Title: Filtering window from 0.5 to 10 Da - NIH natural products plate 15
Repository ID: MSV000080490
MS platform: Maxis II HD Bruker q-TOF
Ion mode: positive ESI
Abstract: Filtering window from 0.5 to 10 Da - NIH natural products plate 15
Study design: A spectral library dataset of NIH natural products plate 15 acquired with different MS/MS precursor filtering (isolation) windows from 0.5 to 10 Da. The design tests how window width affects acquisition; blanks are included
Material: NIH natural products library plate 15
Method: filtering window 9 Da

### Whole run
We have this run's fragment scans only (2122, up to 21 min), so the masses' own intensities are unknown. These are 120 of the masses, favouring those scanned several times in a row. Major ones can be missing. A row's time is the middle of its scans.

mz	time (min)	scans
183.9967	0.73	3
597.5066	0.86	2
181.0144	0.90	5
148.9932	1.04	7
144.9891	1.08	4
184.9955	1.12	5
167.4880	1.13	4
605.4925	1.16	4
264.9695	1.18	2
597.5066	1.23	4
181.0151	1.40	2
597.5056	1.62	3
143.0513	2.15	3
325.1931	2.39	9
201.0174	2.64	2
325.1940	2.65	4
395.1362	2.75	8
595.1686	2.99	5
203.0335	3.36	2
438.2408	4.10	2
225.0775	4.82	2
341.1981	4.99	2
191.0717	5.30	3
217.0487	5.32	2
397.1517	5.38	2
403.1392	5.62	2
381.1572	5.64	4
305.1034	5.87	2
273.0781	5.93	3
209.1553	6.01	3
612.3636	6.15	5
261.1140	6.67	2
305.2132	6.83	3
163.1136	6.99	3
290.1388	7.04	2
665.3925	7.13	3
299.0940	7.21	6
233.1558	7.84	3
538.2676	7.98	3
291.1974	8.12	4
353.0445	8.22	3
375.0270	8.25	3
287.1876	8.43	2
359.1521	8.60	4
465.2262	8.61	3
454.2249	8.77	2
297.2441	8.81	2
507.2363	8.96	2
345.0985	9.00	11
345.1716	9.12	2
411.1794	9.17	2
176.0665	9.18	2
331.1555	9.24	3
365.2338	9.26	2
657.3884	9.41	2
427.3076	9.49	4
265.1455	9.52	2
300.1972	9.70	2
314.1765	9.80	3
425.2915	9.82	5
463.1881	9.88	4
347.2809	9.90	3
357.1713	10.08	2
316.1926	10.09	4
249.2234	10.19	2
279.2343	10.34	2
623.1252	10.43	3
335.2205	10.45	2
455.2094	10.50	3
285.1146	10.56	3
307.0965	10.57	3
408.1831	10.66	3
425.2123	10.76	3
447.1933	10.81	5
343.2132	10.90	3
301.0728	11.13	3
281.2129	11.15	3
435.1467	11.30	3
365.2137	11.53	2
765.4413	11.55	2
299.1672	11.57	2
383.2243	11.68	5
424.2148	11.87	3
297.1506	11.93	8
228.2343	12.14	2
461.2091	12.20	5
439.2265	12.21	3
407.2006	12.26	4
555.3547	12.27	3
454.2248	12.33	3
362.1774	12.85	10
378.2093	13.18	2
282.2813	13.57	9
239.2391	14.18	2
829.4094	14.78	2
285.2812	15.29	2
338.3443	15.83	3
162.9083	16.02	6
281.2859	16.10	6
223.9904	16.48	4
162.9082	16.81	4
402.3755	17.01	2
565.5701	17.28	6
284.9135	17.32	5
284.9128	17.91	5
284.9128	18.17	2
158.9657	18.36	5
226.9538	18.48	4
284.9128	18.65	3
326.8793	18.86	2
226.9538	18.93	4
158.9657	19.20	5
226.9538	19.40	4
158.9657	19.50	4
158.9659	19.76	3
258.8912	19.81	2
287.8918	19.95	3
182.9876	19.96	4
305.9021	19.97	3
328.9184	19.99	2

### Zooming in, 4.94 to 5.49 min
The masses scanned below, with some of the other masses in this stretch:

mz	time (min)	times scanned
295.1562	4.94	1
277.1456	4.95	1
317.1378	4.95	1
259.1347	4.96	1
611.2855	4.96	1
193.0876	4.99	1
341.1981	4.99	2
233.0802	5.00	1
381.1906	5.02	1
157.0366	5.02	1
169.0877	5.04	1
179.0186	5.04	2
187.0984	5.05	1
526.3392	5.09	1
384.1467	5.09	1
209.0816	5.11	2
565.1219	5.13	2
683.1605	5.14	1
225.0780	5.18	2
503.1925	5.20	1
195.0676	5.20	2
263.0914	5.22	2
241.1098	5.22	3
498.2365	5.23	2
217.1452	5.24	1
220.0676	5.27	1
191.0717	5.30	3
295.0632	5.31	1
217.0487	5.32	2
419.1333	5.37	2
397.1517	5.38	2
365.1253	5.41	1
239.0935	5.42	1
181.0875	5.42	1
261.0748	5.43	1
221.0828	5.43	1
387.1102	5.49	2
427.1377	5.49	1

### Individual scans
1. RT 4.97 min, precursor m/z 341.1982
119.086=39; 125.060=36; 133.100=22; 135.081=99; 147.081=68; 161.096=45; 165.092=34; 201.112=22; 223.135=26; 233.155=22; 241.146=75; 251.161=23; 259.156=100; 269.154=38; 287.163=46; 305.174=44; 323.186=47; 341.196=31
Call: Ion formula probably C18H29O6+.
Annotated peaks: 119.086 C9H11+ | 125.060 C7H9O2+ | 135.081 C9H11O+ | 147.081 C10H11O+ | 161.096 C11H13O+ | 165.092 C10H13O2+ | 201.112 C10H17O4+ | 233.155 C15H21O2+ | 259.156 C13H23O5+ (loss of C5H6O) | 269.154 C18H21O2+ | 305.174 C18H25O4+ (loss of 2 H2O) | 323.186 C18H27O5+ (loss of H2O) | 341.196 precursor

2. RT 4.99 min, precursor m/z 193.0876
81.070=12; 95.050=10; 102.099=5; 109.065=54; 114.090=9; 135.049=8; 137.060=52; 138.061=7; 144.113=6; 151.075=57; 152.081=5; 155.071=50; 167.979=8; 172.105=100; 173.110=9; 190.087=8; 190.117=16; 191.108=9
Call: Ion formula probably C11H13O3+. This ion alone may not settle the call.
Annotated peaks: 81.070 C6H9+ | 95.050 C6H7O+ (loss of C5H6O2) | 109.065 C7H9O+ (loss of C4H4O2) | 137.060 C8H9O2+ (loss of C3H4O) | 151.075 C9H11O2+ (loss of C2H2O) | 155.071 C8H11O3+ (loss of C3H2)

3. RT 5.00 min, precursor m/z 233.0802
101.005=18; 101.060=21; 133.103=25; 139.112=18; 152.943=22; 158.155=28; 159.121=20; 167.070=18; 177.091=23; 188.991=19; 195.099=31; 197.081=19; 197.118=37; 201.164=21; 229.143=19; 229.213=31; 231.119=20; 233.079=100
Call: Ion formula probably C11H14NaO4+. This ion alone may not settle the call. Much of the strong signal is not assigned to this ion.

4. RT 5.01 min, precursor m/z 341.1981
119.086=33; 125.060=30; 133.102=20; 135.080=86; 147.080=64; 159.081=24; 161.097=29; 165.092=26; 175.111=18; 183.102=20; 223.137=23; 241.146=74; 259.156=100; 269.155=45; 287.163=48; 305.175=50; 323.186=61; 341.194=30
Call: Ion formula probably C18H29O6+.
Annotated peaks: 119.086 C9H11+ | 125.060 C7H9O2+ | 133.102 C10H13+ | 135.080 C9H11O+ | 147.080 C10H11O+ | 159.081 C11H11O+ | 161.097 C11H13O+ | 165.092 C10H13O2+ | 175.111 C12H15O+ | 183.102 C10H15O3+ | 259.156 C13H23O5+ (loss of C5H6O) | 269.155 C18H21O2+ | 287.163 C18H23O3+ (loss of 3 H2O) | 305.175 C18H25O4+ (loss of 2 H2O) | 323.186 C18H27O5+ (loss of H2O) | 341.194 precursor

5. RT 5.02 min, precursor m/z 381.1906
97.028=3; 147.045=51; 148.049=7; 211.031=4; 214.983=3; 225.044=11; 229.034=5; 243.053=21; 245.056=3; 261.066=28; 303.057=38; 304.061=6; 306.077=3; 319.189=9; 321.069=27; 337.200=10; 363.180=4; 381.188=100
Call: Composition C18H30NaO7+; not identified further. A better scan would help confirm this.

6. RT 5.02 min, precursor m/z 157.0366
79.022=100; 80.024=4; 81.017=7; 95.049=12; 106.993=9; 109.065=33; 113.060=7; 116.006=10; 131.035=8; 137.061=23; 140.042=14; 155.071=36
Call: Composition C4H13O2S2+; not identified further. A better scan would help confirm this. Much of the strong signal is not assigned to this ion.

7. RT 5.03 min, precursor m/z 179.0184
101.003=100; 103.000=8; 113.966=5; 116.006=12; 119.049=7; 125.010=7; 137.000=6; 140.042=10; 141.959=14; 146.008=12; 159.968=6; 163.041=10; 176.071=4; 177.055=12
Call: Composition C4H12NaO2S2+; not identified further. A better scan would help confirm this.
Annotated peaks: 101.003 C2H6NaOS+ (loss of C2H6OS)

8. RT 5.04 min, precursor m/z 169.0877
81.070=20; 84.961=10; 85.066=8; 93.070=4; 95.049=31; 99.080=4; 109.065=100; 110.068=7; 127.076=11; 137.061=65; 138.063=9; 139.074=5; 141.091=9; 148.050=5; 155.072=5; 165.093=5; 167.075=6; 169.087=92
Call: C9H13O3+; most likely C9H12O3 as [M+H]+. No structure assigned. A better scan would help confirm this.
Annotated peaks: 81.070 C6H9+ (loss of C3H4O3) | 93.070 C7H9+ (loss of C2H4O3) | 95.049 C6H7O+ (loss of C3H6O2) | 99.080 C6H11O+ (loss of C3H2O2) | 109.065 C7H9O+ (loss of C2H4O2) | 127.076 C7H11O2+ (loss of C2H2O) | 141.091 C8H13O2+ (loss of CO) | 169.087 precursor

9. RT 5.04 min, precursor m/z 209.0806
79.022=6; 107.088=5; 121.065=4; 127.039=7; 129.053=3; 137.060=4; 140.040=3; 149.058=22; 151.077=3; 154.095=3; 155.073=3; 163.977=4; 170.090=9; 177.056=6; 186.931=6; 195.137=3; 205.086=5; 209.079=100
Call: Composition C9H14NaO4+; not identified further. This ion alone may not settle the call.

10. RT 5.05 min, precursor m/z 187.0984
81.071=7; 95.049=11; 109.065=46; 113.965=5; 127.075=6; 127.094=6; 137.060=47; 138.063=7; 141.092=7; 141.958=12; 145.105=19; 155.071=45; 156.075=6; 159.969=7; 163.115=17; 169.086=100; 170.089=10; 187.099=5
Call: C9H15O4+; most likely C9H14O4 as [M+H]+. No structure assigned.
Annotated peaks: 81.071 C6H9+ | 95.049 C6H7O+ (loss of C3H8O3) | 109.065 C7H9O+ (loss of C2H6O3) | 127.075 C7H11O2+ (loss of C2H4O2) | 137.060 C8H9O2+ | 141.092 C8H13O2+ (loss of CH2O2) | 155.071 C8H11O3+ (loss of CH4O) | 169.086 C9H13O3+ (loss of H2O) | 187.099 precursor

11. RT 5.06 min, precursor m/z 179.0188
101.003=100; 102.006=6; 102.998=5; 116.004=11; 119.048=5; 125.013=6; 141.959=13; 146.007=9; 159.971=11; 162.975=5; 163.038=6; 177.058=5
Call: Composition C4H12NaO2S2+; not identified further. A better scan would help confirm this.
Annotated peaks: 101.003 C2H6NaOS+ (loss of C2H6OS)

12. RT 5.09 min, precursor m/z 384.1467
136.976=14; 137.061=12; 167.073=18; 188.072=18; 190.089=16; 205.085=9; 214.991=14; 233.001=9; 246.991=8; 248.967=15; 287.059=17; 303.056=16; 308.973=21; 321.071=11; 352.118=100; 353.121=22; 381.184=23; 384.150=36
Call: [M+H]+ of C21H21NO6; probably Rhoeadine, COC1OC2c3cc4c(cc3CCN(C)C2c2ccc3c(c21)OCO3)OCO4 or a near isomer.

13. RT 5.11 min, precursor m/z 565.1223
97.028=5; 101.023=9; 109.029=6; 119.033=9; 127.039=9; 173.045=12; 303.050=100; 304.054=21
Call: Composition C25H25O15+; not identified further.
Annotated peaks: 97.028 C5H5O2+ | 101.023 C4H5O3+ | 109.029 C6H5O2+ | 119.033 C4H7O4+ | 127.039 C6H7O3+ | 173.045 C7H9O5+ | 303.050 C15H11O7+

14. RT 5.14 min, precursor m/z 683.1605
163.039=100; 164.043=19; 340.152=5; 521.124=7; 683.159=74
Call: C31H32NaO16+; most likely C31H32O16 as [M+Na]+. No structure assigned.
Annotated peaks: 163.039 C9H7O3+ | 683.159 precursor
Ranked candidates for C31H32O16 [M+Na]+: CC(O)(CC(=O)O)CC(=O)OC1C(OC(=O)C=Cc2ccc(O)c(O)c2)CC(O)(C(=O)O)CC1OC(=O)C=Cc1ccc(O)c(O)c1, p=0.17 | COC(=O)C1(O)CC(OC(=O)C=Cc2ccc(O)c(O)c2)C(OC(=O)C(C)(O)CC(=O)O)C(OC(=O)C=Cc2ccc(O)c(O)c2)C1, p=0.16 | CC(O)(CC(=O)O)CC(=O)OC1CC(O)(C(=O)O)CC(OC(=O)C=Cc2ccc(O)c(O)c2)C1OC(=O)C=Cc1ccc(O)c(O)c1, p=0.07 | something else, p=0.60

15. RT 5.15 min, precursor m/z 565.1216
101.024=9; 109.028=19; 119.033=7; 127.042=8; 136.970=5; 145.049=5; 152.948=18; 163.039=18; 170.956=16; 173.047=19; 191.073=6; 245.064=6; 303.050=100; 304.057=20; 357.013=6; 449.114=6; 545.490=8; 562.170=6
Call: C25H25O15+; most likely C25H24O15 as [M+H]+. No structure assigned. A better scan would help confirm this.
Annotated peaks: 101.024 C4H5O3+ | 109.028 C6H5O2+ | 119.033 C4H7O4+ | 145.049 C6H9O4+ | 163.039 C9H7O3+ | 303.050 C15H11O7+ | 304.057 C15H12O7+•
Ranked candidates for C25H24O15 [M+H]+: O=C(O)CC(=O)COCC1OC(Oc2c(-c3ccc(O)c(O)c3)oc3cc(O)cc(O)c3c2=O)C(O)C(O)C1O, p=0.07 | O=C(O)CCC(=O)OCC1OC(Oc2c(-c3ccc(O)c(O)c3)oc3cc(O)cc(O)c3c2=O)C(O)C(O)C1O (in silico), p=0.05 | something else, p=0.88

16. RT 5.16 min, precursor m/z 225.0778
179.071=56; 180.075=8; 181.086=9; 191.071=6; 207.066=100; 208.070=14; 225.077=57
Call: C11H13O5+; most likely C11H12O5 as [M+H]+. No structure assigned. A better scan would help confirm this.
Annotated peaks: 179.071 C10H11O3+ (loss of CH2O2) | 181.086 C10H13O3+ (loss of CO2) | 207.066 C11H11O4+ (loss of H2O) | 225.077 precursor

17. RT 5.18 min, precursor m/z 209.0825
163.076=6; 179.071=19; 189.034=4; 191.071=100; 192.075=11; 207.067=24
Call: C11H13O4+; most likely C11H12O4 as [M+H]+. No structure assigned.
Annotated peaks: 163.076 C10H11O2+ (loss of CH2O2) | 179.071 C10H11O3+ (loss of CH2O) | 191.071 C11H11O3+ (loss of H2O)
Ranked candidates for C11H12O4 [M+H]+: 3,4-Dimethoxycinnamic acid, COc1ccc(C=CC(=O)O)cc1OC, p=0.28 | something else, p=0.72

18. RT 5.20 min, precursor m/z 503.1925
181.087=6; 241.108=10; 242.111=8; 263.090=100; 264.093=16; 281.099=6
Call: Composition C24H32NaO10+; not identified further.
Annotated peaks: 181.087 C10H13O3+ | 241.108 C12H17O5+ | 281.099 C12H18NaO6+

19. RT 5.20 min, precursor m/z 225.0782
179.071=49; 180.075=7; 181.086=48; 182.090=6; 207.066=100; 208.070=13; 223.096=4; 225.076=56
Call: C11H13O5+; most likely C11H12O5 as [M+H]+. No structure assigned. A better scan would help confirm this.
Annotated peaks: 179.071 C10H11O3+ (loss of CH2O2) | 181.086 C10H13O3+ (loss of CO2) | 207.066 C11H11O4+ (loss of H2O) | 225.076 precursor

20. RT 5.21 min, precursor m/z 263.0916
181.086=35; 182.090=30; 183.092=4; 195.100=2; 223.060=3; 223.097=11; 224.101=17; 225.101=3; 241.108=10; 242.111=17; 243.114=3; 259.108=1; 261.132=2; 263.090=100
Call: Ion formula probably C12H16NaO5+.

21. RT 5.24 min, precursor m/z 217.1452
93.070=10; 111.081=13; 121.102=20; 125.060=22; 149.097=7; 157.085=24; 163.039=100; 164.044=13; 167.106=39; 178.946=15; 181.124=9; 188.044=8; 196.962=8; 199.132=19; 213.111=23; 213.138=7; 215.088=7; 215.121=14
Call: Low-mass fragments fit 149.097 C10H13O+, 111.081 C7H11O+.

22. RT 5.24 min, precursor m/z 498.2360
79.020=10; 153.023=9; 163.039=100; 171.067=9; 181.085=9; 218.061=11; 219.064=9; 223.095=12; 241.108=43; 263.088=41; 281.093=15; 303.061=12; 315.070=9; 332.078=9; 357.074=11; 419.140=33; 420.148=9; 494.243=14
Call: Composition C24H36NO10+; not identified further. This ion alone may not settle the call.
Annotated peaks: 163.039 C9H7O3+ | 218.061 C15H8NO+ | 241.108 C12H17O5+ | 315.070 C13H15O9+

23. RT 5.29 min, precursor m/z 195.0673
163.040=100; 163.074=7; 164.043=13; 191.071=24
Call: C10H11O4+; most likely C10H10O4 as [M+H]+. No structure assigned.
Annotated peaks: 163.040 C9H7O3+ (loss of CH4O)

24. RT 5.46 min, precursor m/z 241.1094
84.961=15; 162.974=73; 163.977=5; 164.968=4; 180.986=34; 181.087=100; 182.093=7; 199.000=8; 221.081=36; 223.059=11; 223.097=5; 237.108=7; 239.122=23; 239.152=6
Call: Ion formula probably C12H17O5+. This ion alone may not settle the call. Much of the strong signal is not assigned to this ion.

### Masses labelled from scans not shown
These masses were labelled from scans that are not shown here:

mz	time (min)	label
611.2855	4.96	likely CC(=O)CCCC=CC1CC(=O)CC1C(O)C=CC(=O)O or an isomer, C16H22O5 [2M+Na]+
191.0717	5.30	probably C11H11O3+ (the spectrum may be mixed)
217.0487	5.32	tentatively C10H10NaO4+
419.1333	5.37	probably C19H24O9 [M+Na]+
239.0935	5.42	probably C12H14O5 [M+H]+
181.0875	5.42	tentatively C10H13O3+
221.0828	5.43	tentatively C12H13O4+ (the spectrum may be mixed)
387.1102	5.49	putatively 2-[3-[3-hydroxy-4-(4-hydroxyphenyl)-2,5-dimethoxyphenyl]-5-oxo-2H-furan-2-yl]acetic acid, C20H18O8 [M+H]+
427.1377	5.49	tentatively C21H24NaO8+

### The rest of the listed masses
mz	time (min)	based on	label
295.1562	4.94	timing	probably [M+H]+ of the molecule that gives 611.2855 (likely CC(=O)CCCC=CC1CC(=O)CC1C(O)C=CC(=O)O or an isomer)
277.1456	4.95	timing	probably [M+H-H2O]+ of the molecule that gives 611.2855 (likely CC(=O)CCCC=CC1CC(=O)CC1C(O)C=CC(=O)O or an isomer)
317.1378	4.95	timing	probably [M+Na]+ of the molecule that gives 611.2855 (likely CC(=O)CCCC=CC1CC(=O)CC1C(O)C=CC(=O)O or an isomer)
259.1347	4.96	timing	probably [M+H-2H2O]+ of the molecule that gives 611.2855 (likely CC(=O)CCCC=CC1CC(=O)CC1C(O)C=CC(=O)O or an isomer)
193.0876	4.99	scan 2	tentatively C11H13O3+
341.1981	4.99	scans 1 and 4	tentatively C18H29O6+
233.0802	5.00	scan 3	tentatively C11H14NaO4+ (the spectrum may be mixed)
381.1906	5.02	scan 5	probably C18H30NaO7+
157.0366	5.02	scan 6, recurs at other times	probably C4H13O2S2+ (the spectrum may be mixed) (perhaps background, or a peak's tail)
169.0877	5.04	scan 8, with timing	probably [M+H-H2O]+ of the molecule that gives 187.0984 (C9H14O4)
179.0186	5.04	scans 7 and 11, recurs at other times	probably C4H12NaO2S2+ (perhaps background, or a peak's tail)
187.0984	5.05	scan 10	probably C9H14O4 [M+H]+
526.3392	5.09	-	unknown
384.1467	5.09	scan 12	likely Rhoeadine or an isomer, C21H21NO6 [M+H]+
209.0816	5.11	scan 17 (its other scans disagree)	probably C11H12O4 [M+H]+
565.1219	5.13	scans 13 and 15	probably C25H24O15 [M+H]+
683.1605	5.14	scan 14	probably C31H32O16 [M+Na]+
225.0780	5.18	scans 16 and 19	probably C11H12O5 [M+H]+
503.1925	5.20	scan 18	C24H32NaO10+
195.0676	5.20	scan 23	probably C10H10O4 [M+H]+
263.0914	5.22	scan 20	tentatively C12H16NaO5+
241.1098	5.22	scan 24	tentatively C12H17O5+ (the spectrum may be mixed)
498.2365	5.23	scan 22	probably C24H36NO10+
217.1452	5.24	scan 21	unknown
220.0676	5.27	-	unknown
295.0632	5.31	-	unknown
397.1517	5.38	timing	probably [M+H]+ of the molecule that gives 419.1333 (C19H24O9)
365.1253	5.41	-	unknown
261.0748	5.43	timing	probably [M+Na]+ of the molecule that gives 239.0935 (C12H14O5)

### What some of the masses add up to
- At 4.96 min, 5 masses probably come from one molecule, likely CC(=O)CCCC=CC1CC(=O)CC1C(O)C=CC(=O)O or an isomer (C16H22O5): 611.2855 [2M+Na]+, 295.1562 [M+H]+, 317.1378 [M+Na]+, 277.1456 [M+H-H2O]+ and 259.1347 [M+H-2H2O]+.
- At 5.05 min, 2 masses probably come from one molecule, C9H14O4: 187.0984 [M+H]+ and 169.0877 [M+H-H2O]+.
- At 5.37 min, 2 masses probably come from one molecule, C19H24O9: 419.1333 [M+Na]+ and 397.1517 [M+H]+.
- At 5.42 min, 2 masses probably come from one molecule, C12H14O5: 239.0935 [M+H]+ and 261.0748 [M+Na]+.